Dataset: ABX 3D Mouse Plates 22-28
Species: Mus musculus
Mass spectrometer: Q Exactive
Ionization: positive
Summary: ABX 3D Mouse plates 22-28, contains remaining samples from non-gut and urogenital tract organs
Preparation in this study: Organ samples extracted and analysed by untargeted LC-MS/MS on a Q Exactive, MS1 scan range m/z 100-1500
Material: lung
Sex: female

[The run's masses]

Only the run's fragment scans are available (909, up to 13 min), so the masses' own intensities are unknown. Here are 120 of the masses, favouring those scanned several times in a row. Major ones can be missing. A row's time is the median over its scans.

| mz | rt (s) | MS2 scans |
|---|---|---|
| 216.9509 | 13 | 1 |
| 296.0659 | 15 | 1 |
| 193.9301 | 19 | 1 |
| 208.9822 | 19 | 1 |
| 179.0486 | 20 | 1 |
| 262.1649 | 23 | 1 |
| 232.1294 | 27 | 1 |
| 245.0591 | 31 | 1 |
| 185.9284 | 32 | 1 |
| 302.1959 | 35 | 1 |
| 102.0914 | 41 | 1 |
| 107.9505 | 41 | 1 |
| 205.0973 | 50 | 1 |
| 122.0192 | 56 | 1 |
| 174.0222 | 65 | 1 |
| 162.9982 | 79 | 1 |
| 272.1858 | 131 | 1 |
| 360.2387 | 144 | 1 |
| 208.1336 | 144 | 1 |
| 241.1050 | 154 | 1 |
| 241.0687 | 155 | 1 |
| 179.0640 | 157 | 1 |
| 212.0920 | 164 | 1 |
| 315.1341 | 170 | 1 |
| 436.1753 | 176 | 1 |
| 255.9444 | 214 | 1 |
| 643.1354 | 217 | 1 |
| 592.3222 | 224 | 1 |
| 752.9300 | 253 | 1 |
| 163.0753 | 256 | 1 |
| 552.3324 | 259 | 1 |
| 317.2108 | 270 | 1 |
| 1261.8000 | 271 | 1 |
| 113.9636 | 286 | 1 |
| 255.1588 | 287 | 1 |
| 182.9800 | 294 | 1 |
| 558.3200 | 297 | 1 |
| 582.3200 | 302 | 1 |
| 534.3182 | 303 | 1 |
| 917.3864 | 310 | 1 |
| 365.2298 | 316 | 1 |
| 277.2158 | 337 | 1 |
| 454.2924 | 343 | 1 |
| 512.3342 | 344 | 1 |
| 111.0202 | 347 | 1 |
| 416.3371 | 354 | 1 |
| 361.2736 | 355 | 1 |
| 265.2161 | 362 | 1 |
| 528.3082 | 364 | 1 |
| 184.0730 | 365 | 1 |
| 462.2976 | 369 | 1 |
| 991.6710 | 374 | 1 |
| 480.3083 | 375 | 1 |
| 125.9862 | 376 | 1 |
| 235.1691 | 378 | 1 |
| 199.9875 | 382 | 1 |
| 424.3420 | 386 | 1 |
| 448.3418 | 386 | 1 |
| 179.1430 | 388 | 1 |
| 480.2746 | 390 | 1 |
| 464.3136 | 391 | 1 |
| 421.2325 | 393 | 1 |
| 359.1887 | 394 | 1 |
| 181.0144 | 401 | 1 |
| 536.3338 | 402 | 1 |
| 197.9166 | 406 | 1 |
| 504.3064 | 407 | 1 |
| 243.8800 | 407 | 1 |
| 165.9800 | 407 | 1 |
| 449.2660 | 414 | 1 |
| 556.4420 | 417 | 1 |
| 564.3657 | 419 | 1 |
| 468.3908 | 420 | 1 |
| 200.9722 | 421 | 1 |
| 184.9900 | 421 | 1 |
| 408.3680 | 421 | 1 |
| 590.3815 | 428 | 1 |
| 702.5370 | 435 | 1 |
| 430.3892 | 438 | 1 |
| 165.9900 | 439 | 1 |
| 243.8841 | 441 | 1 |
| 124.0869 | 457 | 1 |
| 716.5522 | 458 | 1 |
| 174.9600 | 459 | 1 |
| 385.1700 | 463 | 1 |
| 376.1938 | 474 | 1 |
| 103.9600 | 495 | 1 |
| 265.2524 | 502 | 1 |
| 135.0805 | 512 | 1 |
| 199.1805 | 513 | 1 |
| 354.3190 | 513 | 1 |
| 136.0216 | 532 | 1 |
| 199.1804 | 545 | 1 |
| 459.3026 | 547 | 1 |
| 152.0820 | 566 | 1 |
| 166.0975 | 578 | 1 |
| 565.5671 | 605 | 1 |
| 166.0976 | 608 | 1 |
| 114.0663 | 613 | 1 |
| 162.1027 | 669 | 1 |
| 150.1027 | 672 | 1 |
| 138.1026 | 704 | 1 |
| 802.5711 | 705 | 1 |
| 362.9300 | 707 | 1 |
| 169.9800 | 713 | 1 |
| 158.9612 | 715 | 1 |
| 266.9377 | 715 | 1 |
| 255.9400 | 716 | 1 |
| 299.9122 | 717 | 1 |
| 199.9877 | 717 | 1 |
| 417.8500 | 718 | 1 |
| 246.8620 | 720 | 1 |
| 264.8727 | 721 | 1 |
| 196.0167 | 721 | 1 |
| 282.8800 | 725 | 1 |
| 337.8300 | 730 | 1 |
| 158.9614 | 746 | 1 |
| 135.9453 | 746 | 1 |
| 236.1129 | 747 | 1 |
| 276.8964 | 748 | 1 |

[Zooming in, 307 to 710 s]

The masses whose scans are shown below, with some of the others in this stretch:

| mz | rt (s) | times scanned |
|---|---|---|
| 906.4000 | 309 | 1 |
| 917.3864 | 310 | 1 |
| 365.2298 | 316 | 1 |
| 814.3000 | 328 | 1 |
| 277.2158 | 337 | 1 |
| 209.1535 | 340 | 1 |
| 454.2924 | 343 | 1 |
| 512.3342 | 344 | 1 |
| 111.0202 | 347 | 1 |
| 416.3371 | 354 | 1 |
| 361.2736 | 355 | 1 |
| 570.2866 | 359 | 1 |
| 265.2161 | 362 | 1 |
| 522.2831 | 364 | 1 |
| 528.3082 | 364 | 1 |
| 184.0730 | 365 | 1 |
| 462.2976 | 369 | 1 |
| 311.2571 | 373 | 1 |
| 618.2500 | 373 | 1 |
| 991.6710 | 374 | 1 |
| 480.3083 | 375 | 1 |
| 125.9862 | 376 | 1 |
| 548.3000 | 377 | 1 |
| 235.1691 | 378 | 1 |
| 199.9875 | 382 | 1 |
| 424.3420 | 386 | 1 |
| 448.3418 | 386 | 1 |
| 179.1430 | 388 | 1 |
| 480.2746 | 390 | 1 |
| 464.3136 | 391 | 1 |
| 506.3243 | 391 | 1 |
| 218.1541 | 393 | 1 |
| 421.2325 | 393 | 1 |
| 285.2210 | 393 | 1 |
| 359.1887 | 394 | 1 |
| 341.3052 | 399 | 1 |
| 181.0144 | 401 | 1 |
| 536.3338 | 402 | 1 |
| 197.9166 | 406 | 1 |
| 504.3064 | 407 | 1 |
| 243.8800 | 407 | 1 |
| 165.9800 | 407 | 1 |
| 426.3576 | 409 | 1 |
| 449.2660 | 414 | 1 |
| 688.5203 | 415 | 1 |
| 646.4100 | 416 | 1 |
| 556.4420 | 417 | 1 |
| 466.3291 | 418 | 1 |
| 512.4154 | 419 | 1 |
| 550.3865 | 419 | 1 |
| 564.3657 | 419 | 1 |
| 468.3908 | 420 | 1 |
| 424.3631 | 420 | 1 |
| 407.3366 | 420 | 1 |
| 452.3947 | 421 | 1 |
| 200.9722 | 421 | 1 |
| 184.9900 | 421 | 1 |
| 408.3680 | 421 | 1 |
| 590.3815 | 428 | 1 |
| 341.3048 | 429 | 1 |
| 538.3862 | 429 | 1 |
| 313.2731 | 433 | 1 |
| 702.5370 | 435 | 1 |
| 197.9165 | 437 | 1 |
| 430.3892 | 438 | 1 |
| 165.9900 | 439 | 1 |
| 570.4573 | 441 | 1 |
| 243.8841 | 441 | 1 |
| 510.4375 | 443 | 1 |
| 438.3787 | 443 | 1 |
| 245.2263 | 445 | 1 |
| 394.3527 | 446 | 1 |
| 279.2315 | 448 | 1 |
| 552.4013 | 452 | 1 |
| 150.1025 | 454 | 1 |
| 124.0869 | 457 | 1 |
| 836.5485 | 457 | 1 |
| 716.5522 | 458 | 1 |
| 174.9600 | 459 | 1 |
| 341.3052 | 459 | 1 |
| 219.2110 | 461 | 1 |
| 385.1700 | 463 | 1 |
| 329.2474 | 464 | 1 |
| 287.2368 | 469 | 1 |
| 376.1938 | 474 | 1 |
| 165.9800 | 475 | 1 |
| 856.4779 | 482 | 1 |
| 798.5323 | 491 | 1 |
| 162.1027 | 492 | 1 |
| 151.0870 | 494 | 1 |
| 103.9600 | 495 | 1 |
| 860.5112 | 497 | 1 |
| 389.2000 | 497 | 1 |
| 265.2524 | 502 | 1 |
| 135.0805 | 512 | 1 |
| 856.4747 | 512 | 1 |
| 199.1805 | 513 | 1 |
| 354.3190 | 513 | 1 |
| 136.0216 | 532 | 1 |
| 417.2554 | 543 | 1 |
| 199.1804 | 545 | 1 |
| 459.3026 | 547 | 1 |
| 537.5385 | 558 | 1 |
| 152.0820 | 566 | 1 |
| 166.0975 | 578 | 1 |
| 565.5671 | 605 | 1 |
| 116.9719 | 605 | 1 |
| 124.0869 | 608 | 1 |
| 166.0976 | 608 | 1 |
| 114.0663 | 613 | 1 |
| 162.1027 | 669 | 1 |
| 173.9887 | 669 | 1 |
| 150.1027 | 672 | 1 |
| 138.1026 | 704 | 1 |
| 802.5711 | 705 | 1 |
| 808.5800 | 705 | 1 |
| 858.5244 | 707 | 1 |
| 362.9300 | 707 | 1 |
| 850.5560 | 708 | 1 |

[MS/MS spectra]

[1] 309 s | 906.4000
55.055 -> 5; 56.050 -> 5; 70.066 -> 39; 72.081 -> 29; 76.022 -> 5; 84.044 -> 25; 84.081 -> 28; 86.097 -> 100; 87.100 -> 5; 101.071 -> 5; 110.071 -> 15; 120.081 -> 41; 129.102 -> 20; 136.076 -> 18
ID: Fragments with one fitting formula: 136.076 C8H10NO+, 120.081 C8H10N+, 110.071 C5H8N3+, 86.097 C5H12N+, 84.081 C5H10N+, 84.044 C4H6NO+, 72.081 C4H10N+, 70.066 C4H8N+, 55.055 C4H7+. Often a marker: 136.076 (tyrosine immonium), 120.081 (phenylalanine immonium), 86.097 (leucine or isoleucine immonium); isomers are possible. No confident formula. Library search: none.

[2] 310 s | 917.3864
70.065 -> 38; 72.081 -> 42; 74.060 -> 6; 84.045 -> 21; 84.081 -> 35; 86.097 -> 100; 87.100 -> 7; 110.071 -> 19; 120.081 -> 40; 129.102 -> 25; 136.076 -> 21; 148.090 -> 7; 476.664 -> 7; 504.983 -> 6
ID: Fragments with one fitting formula: 136.076 C8H10NO+, 129.102 C6H13N2O+, 120.081 C8H10N+, 110.071 C5H8N3+, 86.097 C5H12N+, 84.081 C5H10N+, 84.045 C4H6NO+, 74.060 C3H8NO+, 72.081 C4H10N+, 70.065 C4H8N+. Often a marker: 136.076 (tyrosine immonium), 120.081 (phenylalanine immonium), 110.071 (histidine immonium); isomers are possible. No confident formula. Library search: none.

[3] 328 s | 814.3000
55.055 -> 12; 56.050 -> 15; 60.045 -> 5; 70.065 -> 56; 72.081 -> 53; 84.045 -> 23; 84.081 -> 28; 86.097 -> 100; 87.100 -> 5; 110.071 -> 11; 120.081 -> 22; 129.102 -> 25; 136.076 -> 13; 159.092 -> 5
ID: Fragments with one fitting formula: 159.092 C10H11N2+, 136.076 C8H10NO+, 129.102 C6H13N2O+, 120.081 C8H10N+, 110.071 C5H8N3+, 86.097 C5H12N+, 84.081 C5H10N+, 84.045 C4H6NO+, 72.081 C4H10N+, 70.065 C4H8N+, 60.045 C2H6NO+, 56.050 C3H6N+, 55.055 C4H7+. Often a marker: 120.081 (phenylalanine immonium), 84.081 (lysine or pipecolate immonium), 84.045 (glutamate or glutamine fragment); isomers are possible. No confident formula. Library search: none.

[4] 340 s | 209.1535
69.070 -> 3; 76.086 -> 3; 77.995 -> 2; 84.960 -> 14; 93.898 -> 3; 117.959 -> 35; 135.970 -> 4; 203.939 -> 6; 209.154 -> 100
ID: Tentative composition C13H21O2+. A better scan would help confirm this.

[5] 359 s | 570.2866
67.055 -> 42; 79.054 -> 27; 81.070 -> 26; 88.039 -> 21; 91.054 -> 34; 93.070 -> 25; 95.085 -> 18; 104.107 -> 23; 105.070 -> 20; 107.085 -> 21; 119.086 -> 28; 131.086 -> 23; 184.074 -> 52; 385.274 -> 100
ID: Fragments with one fitting formula: 131.086 C10H11+, 119.086 C9H11+, 107.085 C8H11+, 105.070 C8H9+, 104.107 C5H14NO+, 95.085 C7H11+, 93.070 C7H9+, 91.054 C7H7+, 88.039 C3H6NO2+, 81.070 C6H9+, 79.054 C6H7+, 67.055 C5H7+. Often a marker: 104.107 (choline), 91.054 (benzyl or tropylium); isomers are possible. Formula candidates: C35H40NO6+ 0.12. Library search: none.

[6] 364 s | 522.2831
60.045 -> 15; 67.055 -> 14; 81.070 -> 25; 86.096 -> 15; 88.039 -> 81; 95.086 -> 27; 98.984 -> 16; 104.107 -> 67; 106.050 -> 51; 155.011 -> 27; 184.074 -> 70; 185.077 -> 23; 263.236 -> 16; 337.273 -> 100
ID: A weak lead: LPS 18:2, C24H44NO9P, [M+H]+. Estimated probability 0.70.
Assigned peaks: 60.045 = C2H6NO+; 67.055 = C5H7+; 81.070 = C6H9+; 86.096 = C5H12N+; 88.039 = C3H6NO2+; 95.086 = C7H11+; 98.984 = H4O4P+; 104.107 = C5H14NO+; 106.050 = C3H8NO3+; 155.011 = C3H8O5P+; 184.074 = C5H15NO4P+; 263.236 = C18H31O+; 337.273 = C21H37O3+

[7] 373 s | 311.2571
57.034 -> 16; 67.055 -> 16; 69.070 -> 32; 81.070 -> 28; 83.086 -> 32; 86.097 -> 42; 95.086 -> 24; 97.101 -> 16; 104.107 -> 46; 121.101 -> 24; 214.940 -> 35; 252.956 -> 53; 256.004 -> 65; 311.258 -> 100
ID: Fragments with one fitting formula: 121.101 C9H13+, 104.107 C5H14NO+, 97.101 C7H13+, 95.086 C7H11+, 86.097 C5H12N+, 83.086 C6H11+, 81.070 C6H9+, 69.070 C5H9+, 67.055 C5H7+, 57.034 C3H5O+. Often a marker: 104.107 (choline); isomers are possible. No confident formula. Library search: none.

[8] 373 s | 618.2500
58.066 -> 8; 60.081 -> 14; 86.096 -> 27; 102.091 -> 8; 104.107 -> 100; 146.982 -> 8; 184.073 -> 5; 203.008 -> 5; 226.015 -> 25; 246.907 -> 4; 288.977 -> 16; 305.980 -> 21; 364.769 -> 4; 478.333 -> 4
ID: Fragments with one fitting formula: 104.107 C5H14NO+, 102.091 C5H12NO+, 86.096 C5H12N+, 60.081 C3H10N+, 58.066 C3H8N+. Often a marker: 104.107 (choline); isomers are possible. No confident formula. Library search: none.

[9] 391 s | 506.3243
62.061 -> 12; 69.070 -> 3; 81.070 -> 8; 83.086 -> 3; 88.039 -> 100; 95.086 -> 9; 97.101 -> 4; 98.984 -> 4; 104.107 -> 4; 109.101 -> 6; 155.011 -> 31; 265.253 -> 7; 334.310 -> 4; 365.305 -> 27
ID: A weak lead: LPE 20:2, C25H48NO7P, [M+H]+. Estimated probability 0.65.
Assigned peaks: 62.061 = C2H8NO+; 81.070 = C6H9+; 88.039 = C3H6NO2+; 95.086 = C7H11+; 109.101 = C8H13+; 155.011 = C3H8O5P+; 265.253 = C18H33O+; 365.305 = C23H41O3+

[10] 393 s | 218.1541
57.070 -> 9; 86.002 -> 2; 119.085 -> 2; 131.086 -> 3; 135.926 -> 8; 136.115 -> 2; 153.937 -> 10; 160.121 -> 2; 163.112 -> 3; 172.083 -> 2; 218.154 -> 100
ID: Tentative composition C14H20NO+.

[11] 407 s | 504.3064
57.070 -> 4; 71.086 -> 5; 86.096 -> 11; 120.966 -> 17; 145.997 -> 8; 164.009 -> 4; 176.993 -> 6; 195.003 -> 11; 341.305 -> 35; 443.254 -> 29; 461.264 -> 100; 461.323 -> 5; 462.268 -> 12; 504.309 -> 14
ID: Lipid LPE 18:0 (C23H48NO7P, [M+Na]+), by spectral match. Belongs to lysophosphatidylethanolamine.
Assigned peaks: 145.997 = C2H6NNaO3P+; 164.009 = C2H8NNaO4P+; 176.993 = C3H7NaO5P+; 195.003 = C3H9NaO6P+; 341.305 = C21H41O3+; 443.254 = C21H41NaO6P+ (C2H7NO lost); 461.264 = C21H43NaO7P+ (C2H5N lost); 504.309 = C23H48NNaO7P+ precursor

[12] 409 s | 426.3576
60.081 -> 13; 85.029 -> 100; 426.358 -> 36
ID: Composition C25H48NO4+; not identified further. Estimated probability 1.00. Likely class: Fatty Acyls.
Assigned peaks: 60.081 = C3H10N+; 85.029 = C4H5O2+; 426.358 = C25H48NO4+ precursor

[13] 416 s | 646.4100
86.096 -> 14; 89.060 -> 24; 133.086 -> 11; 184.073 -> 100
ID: Tentative composition C33H61NO9P+.
Assigned peaks: 86.096 = C5H12N+; 184.073 = C5H15NO4P+

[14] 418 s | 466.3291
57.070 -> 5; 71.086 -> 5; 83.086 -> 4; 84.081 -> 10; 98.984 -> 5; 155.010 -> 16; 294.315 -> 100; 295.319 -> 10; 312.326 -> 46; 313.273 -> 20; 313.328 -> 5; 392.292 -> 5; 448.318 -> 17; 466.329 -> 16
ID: Likely formula C23H48NO6P ([M+H]+, ion C23H49NO6P+). Estimated probability 0.95.
Assigned peaks: 57.070 = C4H9+; 71.086 = C5H11+; 83.086 = C6H11+; 84.081 = C5H10N+; 98.984 = H4O4P+; 155.010 = C3H8O5P+; 294.315 = C20H40N+; 312.326 = C20H42NO+; 313.273 = C19H37O3+; 392.292 = C20H43NO4P+ (C3H6O2 lost); 448.318 = C23H47NO5P+ (H2O lost); 466.329 = C23H49NO6P+ precursor
Ranked candidates for C23H48NO6P [M+H]+: CCCCCCCCC=CCCCCCCCCNCCOP(=O)(O)OCC(O)CO (in silico) (0.09); not listed (0.91)

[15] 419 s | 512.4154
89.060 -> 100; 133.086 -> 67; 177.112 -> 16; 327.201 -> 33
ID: Likely formula C26H54O8 ([M+NH4]+, ion C26H58NO8+). Estimated probability 0.96. Likely class: Organooxygen compounds.
Assigned peaks: 89.060 = C4H9O2+; 133.086 = C6H13O3+; 177.112 = C8H17O4+; 327.201 = C14H31O8+

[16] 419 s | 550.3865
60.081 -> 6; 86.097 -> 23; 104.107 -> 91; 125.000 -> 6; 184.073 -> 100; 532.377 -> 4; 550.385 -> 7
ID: lysophosphatidylcholine; LPC 20:1; C28H56NO7P; [M+H]+.
Assigned peaks: 60.081 = C3H10N+; 86.097 = C5H12N+; 104.107 = C5H14NO+; 125.000 = C2H6O4P+; 184.073 = C5H15NO4P+; 550.385 = C28H57NO7P+ precursor

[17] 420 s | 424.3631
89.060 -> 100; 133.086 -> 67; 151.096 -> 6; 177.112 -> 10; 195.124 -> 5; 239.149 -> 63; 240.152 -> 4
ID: [M+NH4]+ of C22H46O6; probably Laureth-5, CCCCCCCCCCCCOCCOCCOCCOCCOCCO or a near isomer. Estimated probability 0.78. Likely class: Organooxygen compounds.
Assigned peaks: 151.096 = C6H15O4+; 195.124 = C8H19O5+; 239.149 = C10H23O6+
Ranked candidates for C22H46O6 [M+NH4]+: Laureth-5, CCCCCCCCCCCCOCCOCCOCCOCCOCCO (0.49); CCCCCCCCCCC(C)OCCOCCOCCOCCOCCO (0.17); CCCCCCCCCC(CC)OCCOCCOCCOCCOCCO (0.09); CCCCCCCC(CCCC)OCCOCCOCCOCCOCCO (0.04); not listed (0.21)

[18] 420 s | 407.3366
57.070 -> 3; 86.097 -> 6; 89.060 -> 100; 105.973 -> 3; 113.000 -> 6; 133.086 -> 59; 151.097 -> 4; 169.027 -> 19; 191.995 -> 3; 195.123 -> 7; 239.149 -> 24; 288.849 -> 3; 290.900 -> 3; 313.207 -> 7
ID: Elutes with scan 17, and together they fit one molecule, C22H46O6, as [M+NH4]+ there and [M+H]+ here. Tentative: Laureth-5 (C22H46O6, [M+H]+), CCCCCCCCCCCCOCCOCCOCCOCCOCCO, or a close isomer. The spectrum does not place double bonds or branches.
Assigned peaks: 57.070 = C4H9+; 151.097 = C6H15O4+; 195.123 = C8H19O5+; 239.149 = C10H23O6+

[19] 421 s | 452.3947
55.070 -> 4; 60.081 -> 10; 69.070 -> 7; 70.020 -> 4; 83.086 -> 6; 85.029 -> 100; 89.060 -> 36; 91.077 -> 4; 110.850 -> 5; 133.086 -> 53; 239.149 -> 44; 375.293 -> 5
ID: [M+NH4]+ of C24H50O6; a weak lead is CCCCCCCCCCCCCCOCCOCCOCCOCCOCCO or something close to it. Estimated probability 0.70. Likely class: Organooxygen compounds. A better scan would help confirm this.
Assigned peaks: 69.070 = C5H9+; 83.086 = C6H11+; 85.029 = C4H5O2+; 239.149 = C10H23O6+

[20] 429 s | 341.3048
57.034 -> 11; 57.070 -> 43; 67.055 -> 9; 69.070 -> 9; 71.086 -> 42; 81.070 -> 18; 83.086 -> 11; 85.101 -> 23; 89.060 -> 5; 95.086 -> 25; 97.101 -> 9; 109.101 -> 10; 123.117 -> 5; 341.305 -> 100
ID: Composition C21H41O3+; not identified further. Estimated probability 1.00. Likely class: Glycerolipids.
Assigned peaks: 57.034 = C3H5O+; 57.070 = C4H9+; 67.055 = C5H7+; 69.070 = C5H9+; 71.086 = C5H11+; 81.070 = C6H9+; 83.086 = C6H11+; 85.101 = C6H13+; 95.086 = C7H11+; 97.101 = C7H13+; 109.101 = C8H13+; 123.117 = C9H15+; 341.305 = C21H41O3+ precursor

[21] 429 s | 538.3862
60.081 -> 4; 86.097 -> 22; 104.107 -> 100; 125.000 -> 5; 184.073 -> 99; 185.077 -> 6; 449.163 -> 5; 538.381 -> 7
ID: LPC 19:0, C27H56NO7P, [M+H]+; lysophosphatidylcholine by its class-specific fragments.
Assigned peaks: 60.081 = C3H10N+; 86.097 = C5H12N+; 104.107 = C5H14NO+; 125.000 = C2H6O4P+; 184.073 = C5H15NO4P+; 538.381 = C27H57NO7P+ precursor

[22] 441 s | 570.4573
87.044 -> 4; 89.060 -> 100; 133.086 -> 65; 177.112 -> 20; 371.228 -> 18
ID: Likely formula C29H60O9 ([M+NH4]+, ion C29H64NO9+). Estimated probability 0.96. Likely class: Organooxygen compounds.
Assigned peaks: 89.060 = C4H9O2+; 133.086 = C6H13O3+; 177.112 = C8H17O4+; 371.228 = C16H35O9+
Ranked candidates for C29H60O9 [M+NH4]+: CCCCCCCCCCCC(C)OCCOCCOCCOCCOCCOCCOCCOCCO (0.26); CCCCCCCCCCCCCOCCOCCOCCOCCOCCOCCOCCOCCO (0.14); CCCCCCCCCCC(CC)OCCOCCOCCOCCOCCOCCOCCOCCO (in silico) (0.04); CCCCCCC(CCCCCC)OCCOCCOCCOCCOCCOCCOCCOCCO (in silico) (0.03); not listed (0.53)

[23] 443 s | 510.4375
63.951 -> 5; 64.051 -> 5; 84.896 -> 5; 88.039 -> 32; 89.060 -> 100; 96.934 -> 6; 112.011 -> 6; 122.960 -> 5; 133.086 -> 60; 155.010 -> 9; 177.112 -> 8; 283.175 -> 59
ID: Tentative composition C27H60NO7+. Estimated probability 0.74.
Assigned peaks: 283.175 = C12H27O7+

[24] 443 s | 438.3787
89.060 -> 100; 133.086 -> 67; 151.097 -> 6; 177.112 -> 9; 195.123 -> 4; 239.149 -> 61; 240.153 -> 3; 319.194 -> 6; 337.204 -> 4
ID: Likely formula C23H48O6 ([M+NH4]+, ion C23H52NO6+). Estimated probability 0.97. Likely class: Organooxygen compounds.
Assigned peaks: 151.097 = C6H15O4+; 195.123 = C8H19O5+; 239.149 = C10H23O6+
Ranked candidates for C23H48O6 [M+NH4]+: 2-[2-[2-[2-(2-tridecoxyethoxy)ethoxy]ethoxy]ethoxy]ethanol, CCCCCCCCCCCCCOCCOCCOCCOCCOCCO (0.14); CCCCCCCCCCCC(C)OCCOCCOCCOCCOCCO (in silico) (0.09); CCCCCCCC(CCCCC)OCCOCCOCCOCCOCCO (0.03); not listed (0.74)

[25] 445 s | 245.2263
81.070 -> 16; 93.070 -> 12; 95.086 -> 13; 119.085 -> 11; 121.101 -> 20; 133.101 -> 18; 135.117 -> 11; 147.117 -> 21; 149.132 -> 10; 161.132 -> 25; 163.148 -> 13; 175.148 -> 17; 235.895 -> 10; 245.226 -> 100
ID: Composition C18H29+; not identified further. Estimated probability 1.00.
Assigned peaks: 81.070 = C6H9+; 93.070 = C7H9+; 95.086 = C7H11+; 119.085 = C9H11+; 121.101 = C9H13+; 133.101 = C10H13+; 135.117 = C10H15+; 147.117 = C11H15+ (C7H14 lost); 149.132 = C11H17+ (C7H12 lost); 161.132 = C12H17+ (C6H12 lost); 163.148 = C12H19+ (C6H10 lost); 175.148 = C13H19+ (C5H10 lost); 245.226 = C18H29+ precursor

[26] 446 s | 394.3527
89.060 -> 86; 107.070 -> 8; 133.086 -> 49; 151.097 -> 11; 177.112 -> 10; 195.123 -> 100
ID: Likely formula C21H44O5 ([M+NH4]+, ion C21H48NO5+). Estimated probability 0.98. Likely class: Organooxygen compounds.
Assigned peaks: 107.070 = C4H11O3+; 151.097 = C6H15O4+; 195.123 = C8H19O5+
Ranked candidates for C21H44O5 [M+NH4]+: 2-[2-[2-(2-tridecoxyethoxy)ethoxy]ethoxy]ethanol, CCCCCCCCCCCCCOCCOCCOCCOCCO (0.13); 2-[2-[2-(2-tridecan-7-yloxyethoxy)ethoxy]ethoxy]ethanol, CCCCCCC(CCCCCC)OCCOCCOCCOCCO (0.06); CCCCCCCCCCCC(C)OCCOCCOCCOCCO (in silico) (0.04); not listed (0.77)

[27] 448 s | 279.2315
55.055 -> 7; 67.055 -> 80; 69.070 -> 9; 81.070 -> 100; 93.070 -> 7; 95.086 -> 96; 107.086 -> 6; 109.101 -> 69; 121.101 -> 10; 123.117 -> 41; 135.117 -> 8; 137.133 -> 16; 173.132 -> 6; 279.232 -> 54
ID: Composition C18H31O2+; not identified further. Estimated probability 1.00. Likely class: Fatty Acyls.
Assigned peaks: 55.055 = C4H7+; 67.055 = C5H7+; 69.070 = C5H9+; 81.070 = C6H9+; 93.070 = C7H9+; 95.086 = C7H11+; 107.086 = C8H11+; 109.101 = C8H13+; 121.101 = C9H13+; 123.117 = C9H15+; 135.117 = C10H15+; 137.133 = C10H17+; 279.232 = C18H31O2+ precursor

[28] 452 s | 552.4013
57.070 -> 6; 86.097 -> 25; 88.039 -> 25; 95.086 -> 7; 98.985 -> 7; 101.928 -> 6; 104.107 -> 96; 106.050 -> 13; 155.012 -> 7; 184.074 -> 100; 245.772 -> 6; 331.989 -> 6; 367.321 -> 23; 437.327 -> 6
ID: Lipid: LPC 20:0 (C28H58NO7P, [M+H]+).
Assigned peaks: 57.070 = C4H9+; 86.097 = C5H12N+; 88.039 = C3H6NO2+; 95.086 = C7H11+; 98.985 = H4O4P+; 104.107 = C5H14NO+; 106.050 = C3H8NO3+; 184.074 = C5H15NO4P+; 367.321 = C23H43O3+

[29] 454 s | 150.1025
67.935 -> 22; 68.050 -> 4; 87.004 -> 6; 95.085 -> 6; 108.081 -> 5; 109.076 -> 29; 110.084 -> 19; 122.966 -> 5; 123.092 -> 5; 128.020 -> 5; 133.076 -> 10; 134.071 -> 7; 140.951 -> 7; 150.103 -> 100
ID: Composition C8H12N3+; not identified further. Estimated probability 0.98.
Assigned peaks: 68.050 = C4H6N+ (C4H6N2 lost); 95.085 = C7H11+ (CHN3 lost); 108.081 = C7H10N+ (CH2N2 lost); 109.076 = C6H9N2+ (C2H3N lost); 123.092 = C7H11N2+ (HCN lost); 133.076 = C8H9N2+ (NH3 lost); 134.071 = C7H8N3+ (CH4 lost); 150.103 = C8H12N3+ precursor

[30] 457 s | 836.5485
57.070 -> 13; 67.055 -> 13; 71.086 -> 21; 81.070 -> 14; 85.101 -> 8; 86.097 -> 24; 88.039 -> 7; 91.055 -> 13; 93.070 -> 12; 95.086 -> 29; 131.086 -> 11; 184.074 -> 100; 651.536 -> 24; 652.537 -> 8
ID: Tentative composition C46H79NO10P+. Estimated probability 0.69.
Assigned peaks: 57.070 = C4H9+; 67.055 = C5H7+; 71.086 = C5H11+; 81.070 = C6H9+; 85.101 = C6H13+; 86.097 = C5H12N+; 88.039 = C3H6NO2+; 91.055 = C7H7+; 93.070 = C7H9+; 95.086 = C7H11+; 131.086 = C10H11+; 184.074 = C5H15NO4P+

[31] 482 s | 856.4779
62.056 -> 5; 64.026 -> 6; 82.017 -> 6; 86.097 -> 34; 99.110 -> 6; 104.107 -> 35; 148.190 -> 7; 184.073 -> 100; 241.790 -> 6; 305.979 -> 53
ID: Fragments with one fitting formula: 104.107 C5H14NO+, 86.097 C5H12N+. Often a marker: 104.107 (choline); isomers are possible. No confident formula. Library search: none.

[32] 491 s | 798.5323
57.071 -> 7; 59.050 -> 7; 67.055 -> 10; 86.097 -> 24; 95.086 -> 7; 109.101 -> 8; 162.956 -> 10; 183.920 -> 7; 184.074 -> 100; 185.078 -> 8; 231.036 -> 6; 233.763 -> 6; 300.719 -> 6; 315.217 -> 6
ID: Tentative composition C43H77NO10P+. Estimated probability 0.89. Likely class: Glycerophospholipids.
Assigned peaks: 57.071 = C4H9+; 59.050 = C3H7O+; 67.055 = C5H7+; 86.097 = C5H12N+; 95.086 = C7H11+; 109.101 = C8H13+; 184.074 = C5H15NO4P+; 315.217 = C17H31O5+

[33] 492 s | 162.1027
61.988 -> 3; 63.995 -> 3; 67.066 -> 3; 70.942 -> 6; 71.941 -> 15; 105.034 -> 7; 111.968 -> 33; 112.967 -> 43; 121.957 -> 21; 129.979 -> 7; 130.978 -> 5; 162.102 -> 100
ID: Likely inorganic or metal-containing ion. Estimated probability 0.80.

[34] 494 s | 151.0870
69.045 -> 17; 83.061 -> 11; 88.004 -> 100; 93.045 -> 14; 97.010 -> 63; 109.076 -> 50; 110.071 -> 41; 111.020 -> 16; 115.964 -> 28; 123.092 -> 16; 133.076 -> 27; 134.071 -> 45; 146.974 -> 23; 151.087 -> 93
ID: Likely formula C8H10N2O ([M+H]+, ion C8H11N2O+).

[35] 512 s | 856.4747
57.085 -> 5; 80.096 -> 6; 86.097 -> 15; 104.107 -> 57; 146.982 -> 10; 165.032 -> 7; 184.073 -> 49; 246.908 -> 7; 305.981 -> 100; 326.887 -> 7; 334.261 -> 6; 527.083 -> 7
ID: Fragments with one fitting formula: 104.107 C5H14NO+, 86.097 C5H12N+. Often a marker: 104.107 (choline); isomers are possible. No confident formula. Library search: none.

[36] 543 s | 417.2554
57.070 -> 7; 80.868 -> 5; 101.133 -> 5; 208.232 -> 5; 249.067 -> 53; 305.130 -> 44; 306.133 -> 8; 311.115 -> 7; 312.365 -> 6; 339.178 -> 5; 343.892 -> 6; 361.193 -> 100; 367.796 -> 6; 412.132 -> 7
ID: Likely formula C25H37O3P ([M+H]+, ion C25H38O3P+). Estimated probability 0.88.
Assigned peaks: 57.070 = C4H9+; 101.133 = C7H17+; 249.067 = C13H14O3P+; 305.130 = C17H22O3P+; 361.193 = C21H30O3P+ (C4H8 lost)
Ranked candidates for C25H37O3P [M+H]+: CC(C)(C)c1ccc(OP(C)(=O)Oc2ccc(C(C)(C)C)cc2C(C)(C)C)cc1 (in silico) (0.08); Cc1ccc(OP(O)Oc2ccc(C(C)(C)C)cc2C(C)(C)C)c(C(C)(C)C)c1 (0.05); Cc1cc(C(C)(C)C)ccc1OP(O)Oc1ccc(C(C)(C)C)cc1C(C)(C)C (0.04); not listed (0.83)

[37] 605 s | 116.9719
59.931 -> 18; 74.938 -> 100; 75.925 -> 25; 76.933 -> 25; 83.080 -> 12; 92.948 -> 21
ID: Likely inorganic or metal-containing ion. Estimated probability 0.80.

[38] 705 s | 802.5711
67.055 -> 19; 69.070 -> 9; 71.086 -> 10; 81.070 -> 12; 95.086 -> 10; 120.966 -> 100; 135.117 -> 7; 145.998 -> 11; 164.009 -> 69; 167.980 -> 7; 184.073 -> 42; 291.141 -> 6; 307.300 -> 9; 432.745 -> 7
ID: Tentative composition C45H82NNaO7P+. A better scan would help confirm this. Estimated probability 0.76.
Assigned peaks: 67.055 = C5H7+; 69.070 = C5H9+; 71.086 = C5H11+; 81.070 = C6H9+; 95.086 = C7H11+; 135.117 = C10H15+; 145.998 = C2H6NNaO3P+; 164.009 = C2H8NNaO4P+; 307.300 = C21H39O+

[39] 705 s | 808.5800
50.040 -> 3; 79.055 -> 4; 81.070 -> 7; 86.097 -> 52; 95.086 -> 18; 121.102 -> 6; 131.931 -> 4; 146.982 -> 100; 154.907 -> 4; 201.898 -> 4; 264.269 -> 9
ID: Likely formula C44H84NO8P ([M+Na]+, ion C44H84NNaO8P+). Estimated probability 0.81. Likely class: Glycerophospholipids.
Assigned peaks: 81.070 = C6H9+; 86.097 = C5H12N+; 95.086 = C7H11+; 121.102 = C9H13+; 146.982 = C2H5NaO4P+; 264.269 = C18H34N+

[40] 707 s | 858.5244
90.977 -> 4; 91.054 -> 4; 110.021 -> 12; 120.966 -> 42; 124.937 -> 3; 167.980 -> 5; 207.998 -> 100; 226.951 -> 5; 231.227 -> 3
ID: Likely formula C46H78NO10P ([M+Na]+, ion C46H78NNaO10P+). Estimated probability 0.82. Likely class: Glycerophospholipids.
Assigned peaks: 91.054 = C7H7+; 110.021 = C3H5NNaO2+; 207.998 = C3H8NNaO6P+

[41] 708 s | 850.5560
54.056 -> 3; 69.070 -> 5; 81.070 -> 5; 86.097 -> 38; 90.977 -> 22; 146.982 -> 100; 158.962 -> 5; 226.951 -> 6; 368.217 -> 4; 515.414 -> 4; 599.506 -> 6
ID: Fragments with one fitting formula: 86.097 C5H12N+, 81.070 C6H9+. Often a marker: 86.097 (leucine or isoleucine immonium); isomers are possible. No confident formula. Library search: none.

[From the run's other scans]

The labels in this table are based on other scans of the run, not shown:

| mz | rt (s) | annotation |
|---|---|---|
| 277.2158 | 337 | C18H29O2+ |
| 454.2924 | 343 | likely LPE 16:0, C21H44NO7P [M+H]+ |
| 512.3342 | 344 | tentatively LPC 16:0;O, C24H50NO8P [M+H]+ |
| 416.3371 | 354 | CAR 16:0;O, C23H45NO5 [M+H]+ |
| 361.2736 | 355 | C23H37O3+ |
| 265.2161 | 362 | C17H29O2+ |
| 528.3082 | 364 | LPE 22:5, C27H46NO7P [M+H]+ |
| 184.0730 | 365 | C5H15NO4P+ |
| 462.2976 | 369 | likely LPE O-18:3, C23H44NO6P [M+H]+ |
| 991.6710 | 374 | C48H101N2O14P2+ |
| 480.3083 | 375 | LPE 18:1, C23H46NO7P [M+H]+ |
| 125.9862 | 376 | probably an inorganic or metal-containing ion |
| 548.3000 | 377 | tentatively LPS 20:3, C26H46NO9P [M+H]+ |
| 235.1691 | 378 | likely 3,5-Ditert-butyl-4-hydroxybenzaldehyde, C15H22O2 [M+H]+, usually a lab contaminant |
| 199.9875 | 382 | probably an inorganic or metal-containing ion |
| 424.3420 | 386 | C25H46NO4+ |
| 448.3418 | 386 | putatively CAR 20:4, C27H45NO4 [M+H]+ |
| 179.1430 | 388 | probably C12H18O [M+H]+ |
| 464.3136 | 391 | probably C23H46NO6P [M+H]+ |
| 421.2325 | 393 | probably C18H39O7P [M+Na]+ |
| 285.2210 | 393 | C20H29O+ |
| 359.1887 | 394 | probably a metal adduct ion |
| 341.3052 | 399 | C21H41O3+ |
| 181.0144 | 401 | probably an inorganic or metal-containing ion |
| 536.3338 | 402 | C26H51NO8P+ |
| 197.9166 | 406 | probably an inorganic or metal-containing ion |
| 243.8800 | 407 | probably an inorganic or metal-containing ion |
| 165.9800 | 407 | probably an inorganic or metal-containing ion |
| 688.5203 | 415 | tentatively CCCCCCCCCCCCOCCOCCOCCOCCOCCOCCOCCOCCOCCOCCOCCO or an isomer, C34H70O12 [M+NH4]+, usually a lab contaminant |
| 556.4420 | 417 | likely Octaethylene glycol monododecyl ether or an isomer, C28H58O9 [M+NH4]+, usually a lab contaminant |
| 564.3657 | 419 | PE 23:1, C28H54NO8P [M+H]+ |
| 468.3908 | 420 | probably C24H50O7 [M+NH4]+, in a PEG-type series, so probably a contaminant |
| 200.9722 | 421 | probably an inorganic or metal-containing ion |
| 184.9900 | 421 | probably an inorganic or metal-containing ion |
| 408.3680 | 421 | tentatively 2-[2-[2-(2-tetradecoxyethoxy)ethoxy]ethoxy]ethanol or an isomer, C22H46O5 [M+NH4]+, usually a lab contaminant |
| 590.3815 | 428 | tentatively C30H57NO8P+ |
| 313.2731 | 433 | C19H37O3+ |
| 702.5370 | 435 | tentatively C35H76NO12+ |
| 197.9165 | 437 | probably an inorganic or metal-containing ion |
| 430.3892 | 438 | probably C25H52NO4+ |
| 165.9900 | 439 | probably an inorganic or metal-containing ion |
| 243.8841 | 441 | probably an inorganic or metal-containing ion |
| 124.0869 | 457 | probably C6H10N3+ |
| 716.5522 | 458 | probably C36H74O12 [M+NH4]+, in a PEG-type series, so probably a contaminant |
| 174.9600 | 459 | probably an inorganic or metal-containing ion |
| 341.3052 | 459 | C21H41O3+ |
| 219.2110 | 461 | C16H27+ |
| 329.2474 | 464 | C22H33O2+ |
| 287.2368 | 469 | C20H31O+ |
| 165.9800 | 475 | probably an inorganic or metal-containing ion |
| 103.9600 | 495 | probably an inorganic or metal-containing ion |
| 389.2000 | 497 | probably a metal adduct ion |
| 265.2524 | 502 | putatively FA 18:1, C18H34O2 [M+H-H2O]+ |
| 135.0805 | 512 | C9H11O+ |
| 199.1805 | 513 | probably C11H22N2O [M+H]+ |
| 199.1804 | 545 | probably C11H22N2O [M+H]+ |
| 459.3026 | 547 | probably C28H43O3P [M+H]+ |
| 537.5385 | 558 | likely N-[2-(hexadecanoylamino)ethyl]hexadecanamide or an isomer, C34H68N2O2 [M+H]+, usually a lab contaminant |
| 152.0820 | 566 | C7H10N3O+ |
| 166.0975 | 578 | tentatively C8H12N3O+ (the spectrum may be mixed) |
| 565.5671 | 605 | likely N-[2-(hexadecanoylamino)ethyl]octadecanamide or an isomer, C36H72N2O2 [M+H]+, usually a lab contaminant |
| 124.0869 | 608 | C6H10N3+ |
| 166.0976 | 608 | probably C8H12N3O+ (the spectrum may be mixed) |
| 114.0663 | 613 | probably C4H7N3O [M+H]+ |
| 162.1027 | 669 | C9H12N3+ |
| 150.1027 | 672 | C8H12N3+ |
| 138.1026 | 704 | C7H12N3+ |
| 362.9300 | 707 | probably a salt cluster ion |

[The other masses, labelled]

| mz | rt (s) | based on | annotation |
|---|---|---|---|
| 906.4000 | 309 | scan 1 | unknown |
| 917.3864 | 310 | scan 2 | unknown |
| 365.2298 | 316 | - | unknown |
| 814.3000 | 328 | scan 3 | unknown |
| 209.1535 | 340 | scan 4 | tentatively C13H21O2+ |
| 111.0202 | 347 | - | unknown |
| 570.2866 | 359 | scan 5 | unknown |
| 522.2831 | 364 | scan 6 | tentatively LPS 18:2, C24H44NO9P [M+H]+ |
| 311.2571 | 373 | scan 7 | unknown |
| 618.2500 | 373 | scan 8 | unknown |
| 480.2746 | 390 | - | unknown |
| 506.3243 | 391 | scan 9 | tentatively LPE 20:2, C25H48NO7P [M+H]+ |
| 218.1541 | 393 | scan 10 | tentatively C14H20NO+ |
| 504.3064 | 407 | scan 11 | putatively LPE 18:0, C23H48NO7P [M+Na]+ |
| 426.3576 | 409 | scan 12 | C25H48NO4+ |
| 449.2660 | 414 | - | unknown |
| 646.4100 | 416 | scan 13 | tentatively C33H61NO9P+ |
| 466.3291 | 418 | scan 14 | probably C23H48NO6P [M+H]+ |
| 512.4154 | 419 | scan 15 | probably C26H54O8 [M+NH4]+, in a PEG-type series, so probably a contaminant |
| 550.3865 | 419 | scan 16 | LPC 20:1, C28H56NO7P [M+H]+ |
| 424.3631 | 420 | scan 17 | likely Laureth-5 or an isomer, C22H46O6 [M+NH4]+, usually a lab contaminant |
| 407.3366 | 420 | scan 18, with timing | probably [M+H]+ of the molecule that gives 424.3631 (likely Laureth-5 or an isomer), usually a lab contaminant |
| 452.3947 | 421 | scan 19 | tentatively CCCCCCCCCCCCCCOCCOCCOCCOCCOCCO or an isomer, C24H50O6 [M+NH4]+, usually a lab contaminant |
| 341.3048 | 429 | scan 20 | C21H41O3+ |
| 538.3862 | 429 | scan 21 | LPC 19:0, C27H56NO7P [M+H]+ |
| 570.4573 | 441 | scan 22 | probably C29H60O9 [M+NH4]+ |
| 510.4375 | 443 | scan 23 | tentatively C27H60NO7+ |
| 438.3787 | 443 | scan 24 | probably C23H48O6 [M+NH4]+ |
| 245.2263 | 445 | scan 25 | C18H29+ |
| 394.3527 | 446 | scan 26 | probably C21H44O5 [M+NH4]+ |
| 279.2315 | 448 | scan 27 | C18H31O2+ |
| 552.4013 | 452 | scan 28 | LPC 20:0, C28H58NO7P [M+H]+ |
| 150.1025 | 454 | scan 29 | C8H12N3+ |
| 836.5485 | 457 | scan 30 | tentatively C46H79NO10P+ |
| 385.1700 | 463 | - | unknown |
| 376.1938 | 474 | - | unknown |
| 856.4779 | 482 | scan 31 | unknown |
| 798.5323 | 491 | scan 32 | tentatively C43H77NO10P+ |
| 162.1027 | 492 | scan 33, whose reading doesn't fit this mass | unknown |
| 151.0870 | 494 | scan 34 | probably C8H10N2O [M+H]+ |
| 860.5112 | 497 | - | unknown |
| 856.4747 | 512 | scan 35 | unknown |
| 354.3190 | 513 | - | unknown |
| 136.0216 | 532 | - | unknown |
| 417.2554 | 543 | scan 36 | probably C25H37O3P [M+H]+ |
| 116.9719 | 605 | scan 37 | probably an inorganic or metal-containing ion |
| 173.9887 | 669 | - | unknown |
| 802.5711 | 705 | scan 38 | tentatively C45H82NNaO7P+ |
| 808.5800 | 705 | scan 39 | probably C44H84NO8P [M+Na]+ |
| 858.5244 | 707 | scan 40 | probably C46H78NO10P [M+Na]+ |
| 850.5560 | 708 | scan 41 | unknown |

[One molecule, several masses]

- At 420 s, 2 masses probably come from one molecule, likely Laureth-5 or an isomer (C22H46O6), usually a lab contaminant: 424.3631 [M+NH4]+ and 407.3366 [M+H]+.